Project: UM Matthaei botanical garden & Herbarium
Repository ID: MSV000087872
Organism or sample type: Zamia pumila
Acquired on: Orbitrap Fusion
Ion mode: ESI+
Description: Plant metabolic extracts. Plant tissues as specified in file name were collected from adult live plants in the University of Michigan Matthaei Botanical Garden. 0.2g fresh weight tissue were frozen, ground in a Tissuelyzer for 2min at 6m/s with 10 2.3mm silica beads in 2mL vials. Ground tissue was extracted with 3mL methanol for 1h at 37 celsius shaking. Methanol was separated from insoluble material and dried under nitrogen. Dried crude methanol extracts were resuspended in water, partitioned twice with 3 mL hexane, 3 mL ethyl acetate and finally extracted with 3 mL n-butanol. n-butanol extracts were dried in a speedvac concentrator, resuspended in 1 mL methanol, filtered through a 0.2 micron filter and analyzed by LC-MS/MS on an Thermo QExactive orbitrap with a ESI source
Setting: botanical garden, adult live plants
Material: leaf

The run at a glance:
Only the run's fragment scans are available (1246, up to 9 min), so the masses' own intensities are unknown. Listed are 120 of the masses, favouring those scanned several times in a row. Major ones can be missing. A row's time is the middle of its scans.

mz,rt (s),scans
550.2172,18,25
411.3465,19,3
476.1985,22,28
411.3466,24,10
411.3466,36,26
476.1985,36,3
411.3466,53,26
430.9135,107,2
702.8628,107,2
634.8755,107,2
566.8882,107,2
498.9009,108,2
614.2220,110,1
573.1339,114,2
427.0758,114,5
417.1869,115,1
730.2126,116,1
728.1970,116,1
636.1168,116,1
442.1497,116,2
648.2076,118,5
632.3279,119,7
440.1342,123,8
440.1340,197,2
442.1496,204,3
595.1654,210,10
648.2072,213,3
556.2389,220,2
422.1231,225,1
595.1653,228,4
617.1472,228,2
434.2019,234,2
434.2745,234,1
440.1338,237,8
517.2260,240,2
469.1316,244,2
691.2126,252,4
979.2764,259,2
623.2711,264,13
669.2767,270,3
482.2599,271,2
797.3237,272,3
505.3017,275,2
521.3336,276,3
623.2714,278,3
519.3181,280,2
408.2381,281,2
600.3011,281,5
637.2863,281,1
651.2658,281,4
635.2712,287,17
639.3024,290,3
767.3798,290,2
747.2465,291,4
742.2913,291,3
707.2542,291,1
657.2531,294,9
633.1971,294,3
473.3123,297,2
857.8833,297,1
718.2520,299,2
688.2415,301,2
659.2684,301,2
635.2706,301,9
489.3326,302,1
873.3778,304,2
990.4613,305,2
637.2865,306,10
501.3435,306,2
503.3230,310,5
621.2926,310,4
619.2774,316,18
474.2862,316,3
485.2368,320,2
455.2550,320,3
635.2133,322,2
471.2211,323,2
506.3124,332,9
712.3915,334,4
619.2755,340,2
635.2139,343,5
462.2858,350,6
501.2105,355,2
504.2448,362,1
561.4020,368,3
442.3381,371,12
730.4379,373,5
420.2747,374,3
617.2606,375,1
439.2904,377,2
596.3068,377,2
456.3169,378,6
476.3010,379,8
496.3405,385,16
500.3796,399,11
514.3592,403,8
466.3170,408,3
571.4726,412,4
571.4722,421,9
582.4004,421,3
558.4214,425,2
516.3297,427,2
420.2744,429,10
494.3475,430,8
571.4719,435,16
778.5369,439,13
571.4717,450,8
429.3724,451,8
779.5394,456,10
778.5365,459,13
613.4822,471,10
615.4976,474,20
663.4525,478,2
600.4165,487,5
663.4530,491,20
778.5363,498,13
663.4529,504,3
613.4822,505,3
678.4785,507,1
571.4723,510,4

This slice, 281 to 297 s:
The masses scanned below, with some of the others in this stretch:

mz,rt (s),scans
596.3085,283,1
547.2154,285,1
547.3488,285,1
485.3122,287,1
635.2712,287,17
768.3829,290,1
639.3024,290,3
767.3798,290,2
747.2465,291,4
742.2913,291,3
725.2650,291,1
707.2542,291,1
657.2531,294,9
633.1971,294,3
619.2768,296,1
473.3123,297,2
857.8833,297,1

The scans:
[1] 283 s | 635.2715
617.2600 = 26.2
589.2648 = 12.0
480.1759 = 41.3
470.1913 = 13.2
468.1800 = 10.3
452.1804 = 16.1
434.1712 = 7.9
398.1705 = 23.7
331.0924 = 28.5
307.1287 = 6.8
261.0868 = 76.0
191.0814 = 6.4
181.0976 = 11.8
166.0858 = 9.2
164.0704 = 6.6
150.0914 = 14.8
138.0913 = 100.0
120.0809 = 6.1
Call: Ion C33H39N4O9+, likely [M+H]+ of C33H38N4O9; structure open. Likely class: Tetrapyrroles and derivatives.
Assigned peaks: 120.0809 C8H10N+ | 138.0913 C8H12NO+ | 150.0914 C9H12NO+ | 164.0704 C9H10NO2+ | 166.0858 C9H12NO2+ | 181.0976 C9H13N2O2+ | 191.0814 C10H11N2O2+ | 261.0868 C13H13N2O4+ | 307.1287 C15H19N2O5+ | 331.0924 C16H15N2O6+ | 398.1705 C21H24N3O5+ | 434.1712 C24H24N3O5+ | 452.1804 C24H26N3O6+ | 468.1800 C29H26NO5+ | 470.1913 C24H28N3O7+ | 480.1759 C25H26N3O7+ | 589.2648 C32H37N4O7+ loss of CH2O2 | 617.2600 C33H37N4O8+ loss of H2O

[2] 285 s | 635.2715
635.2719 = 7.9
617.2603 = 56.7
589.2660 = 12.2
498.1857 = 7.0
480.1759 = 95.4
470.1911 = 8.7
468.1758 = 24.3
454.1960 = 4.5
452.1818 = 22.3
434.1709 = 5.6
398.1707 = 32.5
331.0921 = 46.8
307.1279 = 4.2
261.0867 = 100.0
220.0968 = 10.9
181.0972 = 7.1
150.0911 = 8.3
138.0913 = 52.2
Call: Ion C33H39N4O9+, likely [M+H]+ of C33H38N4O9; structure open. Likely class: Tetrapyrroles and derivatives.
Assigned peaks: 138.0913 C8H12NO+ | 150.0911 C9H12NO+ | 181.0972 C9H13N2O2+ | 220.0968 C12H14NO3+ | 261.0867 C13H13N2O4+ | 307.1279 C15H19N2O5+ | 331.0921 C16H15N2O6+ | 398.1707 C21H24N3O5+ | 434.1709 C24H24N3O5+ | 452.1818 C24H26N3O6+ | 454.1960 C24H28N3O6+ | 468.1758 C24H26N3O7+ | 470.1911 C24H28N3O7+ | 480.1759 C25H26N3O7+ | 498.1857 C25H28N3O8+ | 589.2660 C32H37N4O7+ loss of CH2O2 | 617.2603 C33H37N4O8+ loss of H2O | 635.2719 precursor

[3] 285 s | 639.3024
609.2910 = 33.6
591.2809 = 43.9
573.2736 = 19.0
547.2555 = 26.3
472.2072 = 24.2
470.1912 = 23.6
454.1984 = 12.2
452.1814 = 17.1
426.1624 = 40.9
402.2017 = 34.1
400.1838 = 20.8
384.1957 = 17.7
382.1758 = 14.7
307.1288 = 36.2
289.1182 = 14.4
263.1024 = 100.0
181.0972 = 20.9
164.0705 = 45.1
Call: Formula candidates: C33H43N4O9+, score 0.17. Precursor loses CH2O to 609.2910.

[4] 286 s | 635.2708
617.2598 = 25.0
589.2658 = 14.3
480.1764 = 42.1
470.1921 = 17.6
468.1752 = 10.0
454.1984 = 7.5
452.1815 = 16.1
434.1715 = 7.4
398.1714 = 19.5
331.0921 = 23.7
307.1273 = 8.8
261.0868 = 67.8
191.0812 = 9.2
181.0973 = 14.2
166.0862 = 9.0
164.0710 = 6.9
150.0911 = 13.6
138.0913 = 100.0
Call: Ion C33H39N4O9+, likely [M+H]+ of C33H38N4O9; structure open.
Assigned peaks: 138.0913 C8H12NO+ | 150.0911 C9H12NO+ | 164.0710 C9H10NO2+ | 166.0862 C9H12NO2+ | 181.0973 C9H13N2O2+ | 191.0812 C10H11N2O2+ | 261.0868 C13H13N2O4+ | 331.0921 C16H15N2O6+ | 398.1714 C21H24N3O5+ | 434.1715 C24H24N3O5+ | 452.1815 C24H26N3O6+ | 454.1984 C24H28N3O6+ | 468.1752 C24H26N3O7+ | 470.1921 C24H28N3O7+ | 480.1764 C25H26N3O7+ | 589.2658 C32H37N4O7+ loss of CH2O2 | 617.2598 C33H37N4O8+ loss of H2O

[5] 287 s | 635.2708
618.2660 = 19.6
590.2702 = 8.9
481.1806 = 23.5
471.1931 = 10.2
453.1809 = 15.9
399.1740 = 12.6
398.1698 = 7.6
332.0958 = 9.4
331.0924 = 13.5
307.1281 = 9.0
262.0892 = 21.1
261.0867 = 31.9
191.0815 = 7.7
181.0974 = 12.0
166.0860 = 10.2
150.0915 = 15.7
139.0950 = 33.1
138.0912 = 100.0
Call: Ion C33H39N4O9+, likely [M+H]+ of C33H38N4O9; structure open. Likely class: Tetrapyrroles and derivatives. A better scan would help confirm this.
Assigned peaks: 138.0912 C8H12NO+ | 150.0915 C9H12NO+ | 166.0860 C9H12NO2+ | 181.0974 C9H13N2O2+ | 191.0815 C10H11N2O2+ | 261.0867 C13H13N2O4+ | 262.0892 C5H16N3O9+ | 307.1281 C15H19N2O5+ | 331.0924 C16H15N2O6+ | 398.1698 C21H24N3O5+ | 399.1740 C30H23O+ | 453.1809 C28H25N2O4+ | 471.1931 C28H27N2O5+ | 618.2660 C33H38N4O8+•

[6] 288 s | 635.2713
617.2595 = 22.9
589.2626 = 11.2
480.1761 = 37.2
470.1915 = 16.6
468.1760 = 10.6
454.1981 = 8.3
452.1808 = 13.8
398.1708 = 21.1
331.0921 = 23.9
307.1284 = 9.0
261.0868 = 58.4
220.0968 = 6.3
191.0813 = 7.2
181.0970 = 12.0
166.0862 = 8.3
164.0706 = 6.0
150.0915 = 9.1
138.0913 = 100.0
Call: Ion C33H39N4O9+, likely [M+H]+ of C33H38N4O9; structure open. Likely class: Tetrapyrroles and derivatives.
Assigned peaks: 138.0913 C8H12NO+ | 150.0915 C9H12NO+ | 164.0706 C9H10NO2+ | 166.0862 C9H12NO2+ | 181.0970 C9H13N2O2+ | 191.0813 C10H11N2O2+ | 220.0968 C12H14NO3+ | 261.0868 C13H13N2O4+ | 307.1284 C15H19N2O5+ | 331.0921 C16H15N2O6+ | 398.1708 C21H24N3O5+ | 452.1808 C24H26N3O6+ | 454.1981 C24H28N3O6+ | 468.1760 C24H26N3O7+ | 470.1915 C24H28N3O7+ | 480.1761 C25H26N3O7+ | 617.2595 C33H37N4O8+ loss of H2O

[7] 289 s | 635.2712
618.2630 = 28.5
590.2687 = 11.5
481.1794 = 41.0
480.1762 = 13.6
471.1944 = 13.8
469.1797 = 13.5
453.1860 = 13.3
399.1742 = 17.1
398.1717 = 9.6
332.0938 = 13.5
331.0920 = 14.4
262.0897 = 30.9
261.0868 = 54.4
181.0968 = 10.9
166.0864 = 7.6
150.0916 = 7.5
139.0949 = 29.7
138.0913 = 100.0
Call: Ion C33H39N4O9+, likely [M+H]+ of C33H38N4O9; structure open. Likely class: Tetrapyrroles and derivatives. A better scan would help confirm this.
Assigned peaks: 138.0913 C8H12NO+ | 150.0916 C9H12NO+ | 166.0864 C9H12NO2+ | 181.0968 C9H13N2O2+ | 261.0868 C13H13N2O4+ | 262.0897 C5H16N3O9+ | 331.0920 C16H15N2O6+ | 332.0938 C20H14NO4+ | 398.1717 C21H24N3O5+ | 399.1742 C30H23O+ | 453.1860 C21H29N2O9+ | 469.1797 C31H23N3O2+• | 480.1762 C25H26N3O7+

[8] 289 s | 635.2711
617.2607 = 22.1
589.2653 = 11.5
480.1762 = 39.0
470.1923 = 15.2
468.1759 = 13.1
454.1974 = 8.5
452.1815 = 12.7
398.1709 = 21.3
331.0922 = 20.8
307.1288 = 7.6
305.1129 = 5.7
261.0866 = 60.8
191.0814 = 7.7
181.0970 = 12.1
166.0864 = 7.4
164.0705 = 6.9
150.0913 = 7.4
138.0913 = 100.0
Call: Ion C33H39N4O9+, likely [M+H]+ of C33H38N4O9; structure open.
Assigned peaks: 138.0913 C8H12NO+ | 150.0913 C9H12NO+ | 164.0705 C9H10NO2+ | 166.0864 C9H12NO2+ | 181.0970 C9H13N2O2+ | 191.0814 C10H11N2O2+ | 261.0866 C13H13N2O4+ | 305.1129 C15H17N2O5+ | 307.1288 C15H19N2O5+ | 331.0922 C16H15N2O6+ | 398.1709 C21H24N3O5+ | 452.1815 C24H26N3O6+ | 454.1974 C24H28N3O6+ | 468.1759 C24H26N3O7+ | 470.1923 C24H28N3O7+ | 480.1762 C25H26N3O7+ | 589.2653 C32H37N4O7+ loss of CH2O2 | 617.2607 C33H37N4O8+ loss of H2O

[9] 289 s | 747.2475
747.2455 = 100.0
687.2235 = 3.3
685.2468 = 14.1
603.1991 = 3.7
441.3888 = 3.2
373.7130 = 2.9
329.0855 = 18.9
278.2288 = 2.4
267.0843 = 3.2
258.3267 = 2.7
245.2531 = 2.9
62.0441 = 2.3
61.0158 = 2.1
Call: Tentative composition C36H43O17+. A better scan would help confirm this.
Assigned peaks: 329.0855 C14H17O9+ | 685.2468 C35H41O14+ loss of CH2O3 | 747.2455 precursor

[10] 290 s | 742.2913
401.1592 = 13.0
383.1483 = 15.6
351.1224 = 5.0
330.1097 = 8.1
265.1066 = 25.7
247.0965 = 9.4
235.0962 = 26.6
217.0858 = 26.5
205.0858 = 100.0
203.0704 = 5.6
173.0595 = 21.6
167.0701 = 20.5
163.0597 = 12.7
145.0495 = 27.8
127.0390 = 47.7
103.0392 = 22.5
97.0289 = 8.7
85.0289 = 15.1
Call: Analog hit: a known compound | COc1cc(C2OCC3C(c4cc(OC)c(OC5OC(CO)C(O)C(O)C5OC5OC(C)C(O)C(O)C5O)c(OC)c4)OCC23)cc(OC)c1O | [M+NH4]+ | delta -2.0157 | -H2. So [M+NH4]+ of C34H44O17. The formula is firmer than the structure.
Assigned peaks: 85.0289 C4H5O2+ | 97.0289 C5H5O2+ | 127.0390 C6H7O3+ | 145.0495 C6H9O4+ | 167.0701 C9H11O3+ | 173.0595 C11H9O2+ | 203.0704 C12H11O3+ | 205.0858 C12H13O3+ | 217.0858 C13H13O3+ | 235.0962 C13H15O4+ | 247.0965 C14H15O4+ | 265.1066 C14H17O5+ | 351.1224 C21H19O5+ | 383.1483 C22H23O6+

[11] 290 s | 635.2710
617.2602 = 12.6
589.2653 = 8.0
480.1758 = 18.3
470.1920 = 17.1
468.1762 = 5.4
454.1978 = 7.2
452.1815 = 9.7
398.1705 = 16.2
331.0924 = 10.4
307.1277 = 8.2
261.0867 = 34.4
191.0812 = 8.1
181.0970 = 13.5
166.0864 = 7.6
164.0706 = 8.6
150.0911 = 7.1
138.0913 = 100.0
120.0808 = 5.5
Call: Ion C33H39N4O9+, likely [M+H]+ of C33H38N4O9; structure open.
Assigned peaks: 120.0808 C8H10N+ | 138.0913 C8H12NO+ | 150.0911 C9H12NO+ | 164.0706 C9H10NO2+ | 166.0864 C9H12NO2+ | 181.0970 C9H13N2O2+ | 191.0812 C10H11N2O2+ | 261.0867 C13H13N2O4+ | 307.1277 C15H19N2O5+ | 331.0924 C16H15N2O6+ | 398.1705 C21H24N3O5+ | 452.1815 C24H26N3O6+ | 454.1978 C24H28N3O6+ | 468.1762 C24H26N3O7+ | 470.1920 C24H28N3O7+ | 480.1758 C25H26N3O7+ | 589.2653 C32H37N4O7+ loss of CH2O2 | 617.2602 C33H37N4O8+ loss of H2O

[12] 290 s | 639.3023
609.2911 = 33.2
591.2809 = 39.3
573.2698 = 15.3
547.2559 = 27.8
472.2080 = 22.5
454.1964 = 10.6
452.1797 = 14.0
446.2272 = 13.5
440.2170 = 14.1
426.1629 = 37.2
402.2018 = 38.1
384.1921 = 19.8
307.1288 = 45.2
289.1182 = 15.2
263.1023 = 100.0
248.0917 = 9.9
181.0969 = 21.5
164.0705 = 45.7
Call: Tentative composition C30H48NaO13+. Another ion of the same compound would help confirm this.

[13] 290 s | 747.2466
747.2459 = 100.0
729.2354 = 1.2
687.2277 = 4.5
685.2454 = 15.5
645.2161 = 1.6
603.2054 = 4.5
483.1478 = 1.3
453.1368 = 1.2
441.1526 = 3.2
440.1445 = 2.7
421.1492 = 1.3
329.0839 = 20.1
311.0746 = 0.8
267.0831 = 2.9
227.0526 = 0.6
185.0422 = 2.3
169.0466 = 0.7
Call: Appears at about the same time as scan 10, and together they fit one molecule, C34H44O17, as [M+NH4]+ there and [M+Na]+ here. [M+Na]+ of C34H44O17; a weak lead is COc1cc(C2OCC3C(c4cc(OC)c(OC5OC(COC(=O)CC(C)(O)CC(=O)O)C(O)C(O)C5O)c(OC)c4)OCC23)cc(OC)c1O or something close to it. Likely class: Lignan glycosides.
Assigned peaks: 185.0422 C6H10NaO5+ | 267.0831 C11H16NaO6+ | 311.0746 C12H16NaO8+ | 329.0839 C12H18NaO9+ | 440.1445 C22H25NaO8+• | 453.1368 C19H26NaO11+ | 685.2454 C33H42NaO14+ loss of CH2O3 | 687.2277 C32H40NaO15+ loss of C2H4O2 | 729.2354 C34H42NaO16+ loss of H2O | 747.2459 precursor

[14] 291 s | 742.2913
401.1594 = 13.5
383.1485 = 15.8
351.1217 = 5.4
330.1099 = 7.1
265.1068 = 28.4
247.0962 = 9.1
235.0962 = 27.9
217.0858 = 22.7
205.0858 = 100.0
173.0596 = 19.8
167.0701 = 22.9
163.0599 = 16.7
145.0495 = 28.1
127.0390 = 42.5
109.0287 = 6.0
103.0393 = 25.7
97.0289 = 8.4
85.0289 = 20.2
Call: Comes out with scan 13, and the two masses fit one molecule, C34H44O17, as [M+Na]+ there and [M+NH4]+ here. The ion is then C34H48NO17+.
Assigned peaks: 85.0289 C4H5O2+ | 97.0289 C5H5O2+ | 109.0287 C6H5O2+ | 127.0390 C6H7O3+ | 145.0495 C6H9O4+ | 167.0701 C9H11O3+ | 173.0596 C11H9O2+ | 205.0858 C12H13O3+ | 217.0858 C13H13O3+ | 235.0962 C13H15O4+ | 247.0962 C14H15O4+ | 265.1068 C14H17O5+ | 351.1217 C21H19O5+ | 383.1485 C22H23O6+

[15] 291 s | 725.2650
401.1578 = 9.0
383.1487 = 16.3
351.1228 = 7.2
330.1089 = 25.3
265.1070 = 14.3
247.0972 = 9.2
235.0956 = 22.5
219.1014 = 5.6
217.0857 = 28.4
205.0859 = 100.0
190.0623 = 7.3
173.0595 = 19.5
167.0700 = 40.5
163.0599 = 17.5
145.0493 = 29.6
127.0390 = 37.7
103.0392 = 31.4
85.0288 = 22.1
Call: Elutes with scan 13, and together they fit one molecule, C34H44O17, as [M+Na]+ there and [M+H]+ here. That would make the ion C34H45O17+.
Assigned peaks: 85.0288 C4H5O2+ | 103.0392 C4H7O3+ | 127.0390 C6H7O3+ | 145.0493 C6H9O4+ | 163.0599 C6H11O5+ | 167.0700 C9H11O3+ | 173.0595 C11H9O2+ | 205.0859 C12H13O3+ | 217.0857 C13H13O3+ | 219.1014 C13H15O3+ | 235.0956 C13H15O4+ | 247.0972 C14H15O4+ | 265.1070 C14H17O5+ | 330.1089 C18H18O6+• | 351.1228 C21H19O5+ | 383.1487 C22H23O6+ | 401.1578 C22H25O7+

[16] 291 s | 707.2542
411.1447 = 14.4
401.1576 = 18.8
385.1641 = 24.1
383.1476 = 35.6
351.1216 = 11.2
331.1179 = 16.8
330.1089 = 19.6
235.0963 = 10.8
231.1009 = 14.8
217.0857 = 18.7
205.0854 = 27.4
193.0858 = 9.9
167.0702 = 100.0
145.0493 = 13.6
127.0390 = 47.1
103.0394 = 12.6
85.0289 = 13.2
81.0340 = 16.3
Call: Appears at about the same time as scan 10, and the two masses fit one molecule, C34H44O17, as [M+NH4]+ there and [M+H-H2O]+ here. That would make the ion C34H43O16+.
Assigned peaks: 81.0340 C5H5O+ | 85.0289 C4H5O2+ | 103.0394 C4H7O3+ | 127.0390 C6H7O3+ | 145.0493 C6H9O4+ | 167.0702 C9H11O3+ | 193.0858 C11H13O3+ | 205.0854 C12H13O3+ | 217.0857 C13H13O3+ | 231.1009 C14H15O3+ | 235.0963 C13H15O4+ | 330.1089 C18H18O6+• | 331.1179 C18H19O6+ | 351.1216 C21H19O5+ | 383.1476 C22H23O6+ | 385.1641 C22H25O6+ | 411.1447 C23H23O7+
Ranked candidates for C34H46O18 [M+H-2H2O]+: Eleutheroside E, COc1cc(C2OCC3C(c4cc(OC)c(OC5OC(CO)C(O)C(O)C5O)c(OC)c4)OCC23)cc(OC)c1OC1OC(CO)C(O)C(O)C1O, p=0.26 | something else, p=0.74

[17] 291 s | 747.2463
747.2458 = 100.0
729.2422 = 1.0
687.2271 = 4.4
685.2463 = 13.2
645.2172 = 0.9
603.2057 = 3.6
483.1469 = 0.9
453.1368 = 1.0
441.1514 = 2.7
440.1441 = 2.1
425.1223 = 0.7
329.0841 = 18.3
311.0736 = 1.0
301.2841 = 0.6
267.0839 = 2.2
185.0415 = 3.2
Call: Elutes with scan 10, and the two masses fit one molecule, C34H44O17, as [M+NH4]+ there and [M+Na]+ here. [M+Na]+ of C34H44O17; a weak lead is COc1cc(C2OCC3C(c4cc(OC)c(OC5OC(COC(=O)CC(C)(O)CC(=O)O)C(O)C(O)C5O)c(OC)c4)OCC23)cc(OC)c1O or something close to it. Likely class: Lignan glycosides.
Assigned peaks: 185.0415 C6H10NaO5+ | 267.0839 C11H16NaO6+ | 311.0736 C12H16NaO8+ | 329.0841 C12H18NaO9+ | 440.1441 C22H25NaO8+• | 441.1514 C22H26NaO8+ | 453.1368 C19H26NaO11+ | 483.1469 C20H28NaO12+ | 685.2463 C33H42NaO14+ loss of CH2O3 | 687.2271 C32H40NaO15+ loss of C2H4O2 | 747.2458 precursor

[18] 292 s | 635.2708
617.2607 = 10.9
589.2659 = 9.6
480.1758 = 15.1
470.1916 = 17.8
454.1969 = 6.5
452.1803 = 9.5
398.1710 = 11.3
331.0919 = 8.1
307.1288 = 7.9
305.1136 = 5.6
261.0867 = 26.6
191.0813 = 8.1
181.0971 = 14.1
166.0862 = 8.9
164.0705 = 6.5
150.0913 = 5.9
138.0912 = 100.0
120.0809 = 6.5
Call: Ion C33H39N4O9+, likely [M+H]+ of C33H38N4O9; structure open. Likely class: Tetrapyrroles and derivatives.
Assigned peaks: 120.0809 C8H10N+ | 138.0912 C8H12NO+ | 150.0913 C9H12NO+ | 164.0705 C9H10NO2+ | 166.0862 C9H12NO2+ | 181.0971 C9H13N2O2+ | 191.0813 C10H11N2O2+ | 261.0867 C13H13N2O4+ | 305.1136 C15H17N2O5+ | 307.1288 C15H19N2O5+ | 331.0919 C16H15N2O6+ | 398.1710 C21H24N3O5+ | 452.1803 C24H26N3O6+ | 454.1969 C24H28N3O6+ | 470.1916 C24H28N3O7+ | 480.1758 C25H26N3O7+ | 589.2659 C32H37N4O7+ loss of CH2O2 | 617.2607 C33H37N4O8+ loss of H2O

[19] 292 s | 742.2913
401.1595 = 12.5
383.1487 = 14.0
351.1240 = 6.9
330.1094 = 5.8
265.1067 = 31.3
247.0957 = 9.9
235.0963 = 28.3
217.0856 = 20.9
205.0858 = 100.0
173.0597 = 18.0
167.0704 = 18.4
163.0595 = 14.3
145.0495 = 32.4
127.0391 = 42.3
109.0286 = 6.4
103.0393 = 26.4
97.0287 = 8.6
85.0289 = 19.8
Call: Appears at about the same time as scan 13, and together they fit one molecule, C34H44O17, as [M+Na]+ there and [M+NH4]+ here. That would make the ion C34H48NO17+.
Assigned peaks: 85.0289 C4H5O2+ | 97.0287 C5H5O2+ | 103.0393 C4H7O3+ | 109.0286 C6H5O2+ | 127.0391 C6H7O3+ | 145.0495 C6H9O4+ | 163.0595 C6H11O5+ | 167.0704 C9H11O3+ | 173.0597 C11H9O2+ | 205.0858 C12H13O3+ | 217.0856 C13H13O3+ | 235.0963 C13H15O4+ | 247.0957 C14H15O4+ | 265.1067 C14H17O5+ | 351.1240 C21H19O5+ | 383.1487 C22H23O6+ | 401.1595 C22H25O7+
Ranked candidates for C34H44O17 [M+NH4]+: COc1cc(C2OCC3C(c4cc(OC)c(OC5OC(COC(=O)CC(C)(O)CC(=O)O)C(O)C(O)C5O)c(OC)c4)OCC23)cc(OC)c1O, p=0.49 | something else, p=0.51

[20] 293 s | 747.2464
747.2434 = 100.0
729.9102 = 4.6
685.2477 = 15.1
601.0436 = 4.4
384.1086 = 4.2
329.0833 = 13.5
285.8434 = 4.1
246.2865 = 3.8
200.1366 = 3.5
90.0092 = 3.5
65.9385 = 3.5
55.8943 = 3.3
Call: Comes out with scan 10, and the two masses fit one molecule, C34H44O17, as [M+NH4]+ there and [M+Na]+ here. That would make the ion C34H44NaO17+.
Assigned peaks: 329.0833 C12H18NaO9+ | 685.2477 C33H42NaO14+ loss of CH2O3 | 747.2434 precursor

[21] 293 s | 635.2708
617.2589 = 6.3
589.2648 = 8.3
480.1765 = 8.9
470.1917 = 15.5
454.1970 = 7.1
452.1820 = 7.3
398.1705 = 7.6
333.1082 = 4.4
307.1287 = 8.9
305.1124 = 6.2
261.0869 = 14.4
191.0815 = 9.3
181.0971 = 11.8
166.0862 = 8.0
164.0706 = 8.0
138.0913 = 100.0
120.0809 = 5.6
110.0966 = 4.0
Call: Ion C33H39N4O9+, likely [M+H]+ of C33H38N4O9; structure open. Likely class: Tetrapyrroles and derivatives.
Assigned peaks: 110.0966 C7H12N+ | 120.0809 C8H10N+ | 138.0913 C8H12NO+ | 164.0706 C9H10NO2+ | 166.0862 C9H12NO2+ | 181.0971 C9H13N2O2+ | 191.0815 C10H11N2O2+ | 261.0869 C13H13N2O4+ | 305.1124 C15H17N2O5+ | 307.1287 C15H19N2O5+ | 333.1082 C16H17N2O6+ | 398.1705 C21H24N3O5+ | 452.1820 C24H26N3O6+ | 454.1970 C24H28N3O6+ | 470.1917 C24H28N3O7+ | 480.1765 C25H26N3O7+ | 589.2648 C32H37N4O7+ loss of CH2O2 | 617.2589 C33H37N4O8+ loss of H2O

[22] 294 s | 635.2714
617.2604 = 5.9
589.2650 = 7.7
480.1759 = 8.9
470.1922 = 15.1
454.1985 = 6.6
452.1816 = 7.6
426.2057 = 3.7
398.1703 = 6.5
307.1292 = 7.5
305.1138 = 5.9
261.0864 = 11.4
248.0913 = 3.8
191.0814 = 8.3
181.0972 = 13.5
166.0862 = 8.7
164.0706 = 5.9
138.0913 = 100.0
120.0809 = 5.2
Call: Ion C33H39N4O9+, likely [M+H]+ of C33H38N4O9; structure open. Likely class: Tetrapyrroles and derivatives.
Assigned peaks: 120.0809 C8H10N+ | 138.0913 C8H12NO+ | 164.0706 C9H10NO2+ | 166.0862 C9H12NO2+ | 181.0972 C9H13N2O2+ | 191.0814 C10H11N2O2+ | 261.0864 C13H13N2O4+ | 305.1138 C15H17N2O5+ | 307.1292 C15H19N2O5+ | 398.1703 C21H24N3O5+ | 452.1816 C24H26N3O6+ | 454.1985 C24H28N3O6+ | 470.1922 C24H28N3O7+ | 480.1759 C25H26N3O7+ | 589.2650 C32H37N4O7+ loss of CH2O2 | 617.2604 C33H37N4O8+ loss of H2O

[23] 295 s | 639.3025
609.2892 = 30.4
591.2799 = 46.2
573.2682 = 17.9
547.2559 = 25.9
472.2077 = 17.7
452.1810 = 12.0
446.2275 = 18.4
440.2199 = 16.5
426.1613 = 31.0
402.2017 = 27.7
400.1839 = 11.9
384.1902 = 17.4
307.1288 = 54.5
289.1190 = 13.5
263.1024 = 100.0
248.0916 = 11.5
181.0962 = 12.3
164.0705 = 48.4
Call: Tentative composition C30H48NaO13+. Another ion of the same compound would help confirm this.

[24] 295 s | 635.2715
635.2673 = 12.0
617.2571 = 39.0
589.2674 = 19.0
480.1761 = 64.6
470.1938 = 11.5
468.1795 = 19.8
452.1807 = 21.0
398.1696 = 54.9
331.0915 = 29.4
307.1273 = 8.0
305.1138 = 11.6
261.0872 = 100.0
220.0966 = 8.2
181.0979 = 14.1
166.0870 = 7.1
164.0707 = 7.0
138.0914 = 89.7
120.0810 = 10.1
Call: Ion C33H39N4O9+, likely [M+H]+ of C33H38N4O9; structure open. Likely class: Tetrapyrroles and derivatives.
Assigned peaks: 120.0810 C8H10N+ | 138.0914 C8H12NO+ | 164.0707 C9H10NO2+ | 166.0870 C9H12NO2+ | 181.0979 C9H13N2O2+ | 220.0966 C12H14NO3+ | 261.0872 C13H13N2O4+ | 305.1138 C15H17N2O5+ | 331.0915 C16H15N2O6+ | 452.1807 C24H26N3O6+ | 470.1938 C24H28N3O7+ | 480.1761 C25H26N3O7+ | 589.2674 C32H37N4O7+ loss of CH2O2 | 635.2673 precursor

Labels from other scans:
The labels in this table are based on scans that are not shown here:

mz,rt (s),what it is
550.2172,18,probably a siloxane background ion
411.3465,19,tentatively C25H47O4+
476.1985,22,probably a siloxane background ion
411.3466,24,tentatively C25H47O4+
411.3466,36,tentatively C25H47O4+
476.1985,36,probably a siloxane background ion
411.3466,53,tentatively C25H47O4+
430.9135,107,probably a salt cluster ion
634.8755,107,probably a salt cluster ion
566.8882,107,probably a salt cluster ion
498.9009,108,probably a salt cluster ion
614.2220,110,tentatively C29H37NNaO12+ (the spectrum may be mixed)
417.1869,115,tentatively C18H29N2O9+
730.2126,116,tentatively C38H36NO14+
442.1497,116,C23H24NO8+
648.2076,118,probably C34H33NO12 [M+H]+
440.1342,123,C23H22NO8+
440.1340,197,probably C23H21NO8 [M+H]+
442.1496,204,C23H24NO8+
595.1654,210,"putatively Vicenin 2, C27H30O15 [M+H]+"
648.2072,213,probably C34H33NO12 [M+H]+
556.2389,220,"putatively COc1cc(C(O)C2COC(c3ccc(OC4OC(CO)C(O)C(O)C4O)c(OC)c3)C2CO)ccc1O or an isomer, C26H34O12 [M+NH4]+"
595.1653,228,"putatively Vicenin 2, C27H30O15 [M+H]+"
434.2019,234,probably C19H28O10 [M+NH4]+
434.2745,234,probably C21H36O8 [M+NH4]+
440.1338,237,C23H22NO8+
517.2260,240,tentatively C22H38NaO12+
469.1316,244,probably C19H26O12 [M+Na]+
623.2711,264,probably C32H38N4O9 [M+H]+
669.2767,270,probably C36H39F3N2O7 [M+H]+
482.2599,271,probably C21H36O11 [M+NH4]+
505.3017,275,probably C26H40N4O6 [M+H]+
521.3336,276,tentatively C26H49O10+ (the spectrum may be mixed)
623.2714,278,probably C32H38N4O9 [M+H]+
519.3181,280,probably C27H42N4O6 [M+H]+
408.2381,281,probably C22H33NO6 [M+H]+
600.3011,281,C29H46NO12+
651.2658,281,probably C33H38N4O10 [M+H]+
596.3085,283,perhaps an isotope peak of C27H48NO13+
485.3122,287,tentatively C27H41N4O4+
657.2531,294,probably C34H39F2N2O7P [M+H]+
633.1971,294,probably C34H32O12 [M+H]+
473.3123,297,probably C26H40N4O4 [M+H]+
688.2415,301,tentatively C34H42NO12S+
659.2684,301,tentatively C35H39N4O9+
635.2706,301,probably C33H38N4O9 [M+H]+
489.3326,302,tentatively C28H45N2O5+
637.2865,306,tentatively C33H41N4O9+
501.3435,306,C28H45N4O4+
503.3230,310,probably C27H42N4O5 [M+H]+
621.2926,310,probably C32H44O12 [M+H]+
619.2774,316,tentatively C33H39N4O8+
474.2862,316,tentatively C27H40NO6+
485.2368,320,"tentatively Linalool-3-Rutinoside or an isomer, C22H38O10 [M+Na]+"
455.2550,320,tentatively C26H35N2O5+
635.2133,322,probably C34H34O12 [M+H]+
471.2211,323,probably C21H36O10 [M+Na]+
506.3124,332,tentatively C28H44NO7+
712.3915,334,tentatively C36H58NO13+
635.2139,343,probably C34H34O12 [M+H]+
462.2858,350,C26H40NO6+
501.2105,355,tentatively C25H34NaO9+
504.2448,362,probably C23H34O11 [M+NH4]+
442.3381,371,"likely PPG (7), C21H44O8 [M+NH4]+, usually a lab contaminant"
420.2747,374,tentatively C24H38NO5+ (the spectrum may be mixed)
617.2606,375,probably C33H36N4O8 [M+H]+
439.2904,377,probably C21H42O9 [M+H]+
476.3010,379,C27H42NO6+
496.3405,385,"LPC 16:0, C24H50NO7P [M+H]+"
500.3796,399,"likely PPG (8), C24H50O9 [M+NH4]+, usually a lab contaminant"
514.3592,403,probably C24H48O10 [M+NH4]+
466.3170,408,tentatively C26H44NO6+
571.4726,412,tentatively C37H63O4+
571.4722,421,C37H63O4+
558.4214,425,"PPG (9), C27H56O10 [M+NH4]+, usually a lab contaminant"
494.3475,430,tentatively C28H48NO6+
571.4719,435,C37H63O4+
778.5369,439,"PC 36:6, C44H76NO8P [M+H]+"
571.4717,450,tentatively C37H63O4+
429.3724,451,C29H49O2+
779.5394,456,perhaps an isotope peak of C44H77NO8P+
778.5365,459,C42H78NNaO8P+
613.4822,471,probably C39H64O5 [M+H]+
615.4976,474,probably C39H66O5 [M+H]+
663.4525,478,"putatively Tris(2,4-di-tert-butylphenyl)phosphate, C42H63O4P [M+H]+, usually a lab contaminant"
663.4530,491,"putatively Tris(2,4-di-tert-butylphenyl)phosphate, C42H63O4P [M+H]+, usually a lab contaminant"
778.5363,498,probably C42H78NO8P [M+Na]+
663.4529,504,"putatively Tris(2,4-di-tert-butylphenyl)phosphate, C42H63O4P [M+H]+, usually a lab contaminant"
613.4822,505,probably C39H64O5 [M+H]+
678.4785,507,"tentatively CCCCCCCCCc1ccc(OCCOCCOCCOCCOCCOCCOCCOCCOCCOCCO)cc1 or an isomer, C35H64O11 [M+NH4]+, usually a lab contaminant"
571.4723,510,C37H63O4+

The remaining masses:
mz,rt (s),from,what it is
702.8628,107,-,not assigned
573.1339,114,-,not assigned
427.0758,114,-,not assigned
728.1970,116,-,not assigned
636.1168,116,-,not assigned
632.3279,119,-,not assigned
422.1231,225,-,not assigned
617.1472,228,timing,probably [M+Na]+ of the molecule that gives 595.1653 (putatively Vicenin 2)
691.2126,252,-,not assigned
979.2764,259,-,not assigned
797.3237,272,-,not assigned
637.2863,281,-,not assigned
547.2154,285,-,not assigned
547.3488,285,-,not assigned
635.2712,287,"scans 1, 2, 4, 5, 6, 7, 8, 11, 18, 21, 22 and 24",probably C33H38N4O9 [M+H]+
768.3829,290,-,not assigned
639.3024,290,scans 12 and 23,tentatively C30H48NaO13+
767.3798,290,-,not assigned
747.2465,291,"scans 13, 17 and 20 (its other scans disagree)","tentatively COc1cc(C2OCC3C(c4cc(OC)c(OC5OC(COC(=O)CC(C)(O)CC(=O)O)C(O)C(O)C5O)c(OC)c4)OCC23)cc(OC)c1O or an isomer, C34H44O17 [M+Na]+"
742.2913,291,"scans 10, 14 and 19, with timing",probably [M+NH4]+ of the molecule that gives 747.2465 (C34H44O17)
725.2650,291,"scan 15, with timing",probably [M+H]+ of the molecule that gives 747.2465 (C34H44O17)
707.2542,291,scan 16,tentatively C34H43O16+
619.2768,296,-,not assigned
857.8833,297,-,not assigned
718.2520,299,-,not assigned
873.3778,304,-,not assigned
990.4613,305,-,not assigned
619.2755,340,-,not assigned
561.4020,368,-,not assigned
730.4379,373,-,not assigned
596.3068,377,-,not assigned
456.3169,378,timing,probably [M+NH4]+ of the molecule that gives 439.2904 (C21H42O9)
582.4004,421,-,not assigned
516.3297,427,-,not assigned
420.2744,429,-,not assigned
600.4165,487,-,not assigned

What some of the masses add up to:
- At 228 s, 2 masses probably come from one molecule, putatively Vicenin 2 (C27H30O15): 595.1653 [M+H]+ and 617.1472 [M+Na]+.
- At 291 s, 3 masses probably come from one molecule, tentatively COc1cc(C2OCC3C(c4cc(OC)c(OC5OC(COC(=O)CC(C)(O)CC(=O)O)C(O)C(O)C5O)c(OC)c4)OCC23)cc(OC)c1O or an isomer (C34H44O17): 747.2465 [M+Na]+, 725.2650 [M+H]+ and 742.2913 [M+NH4]+.
- At 377 s, 2 masses probably come from one molecule, C21H42O9: 439.2904 [M+H]+ and 456.3169 [M+NH4]+.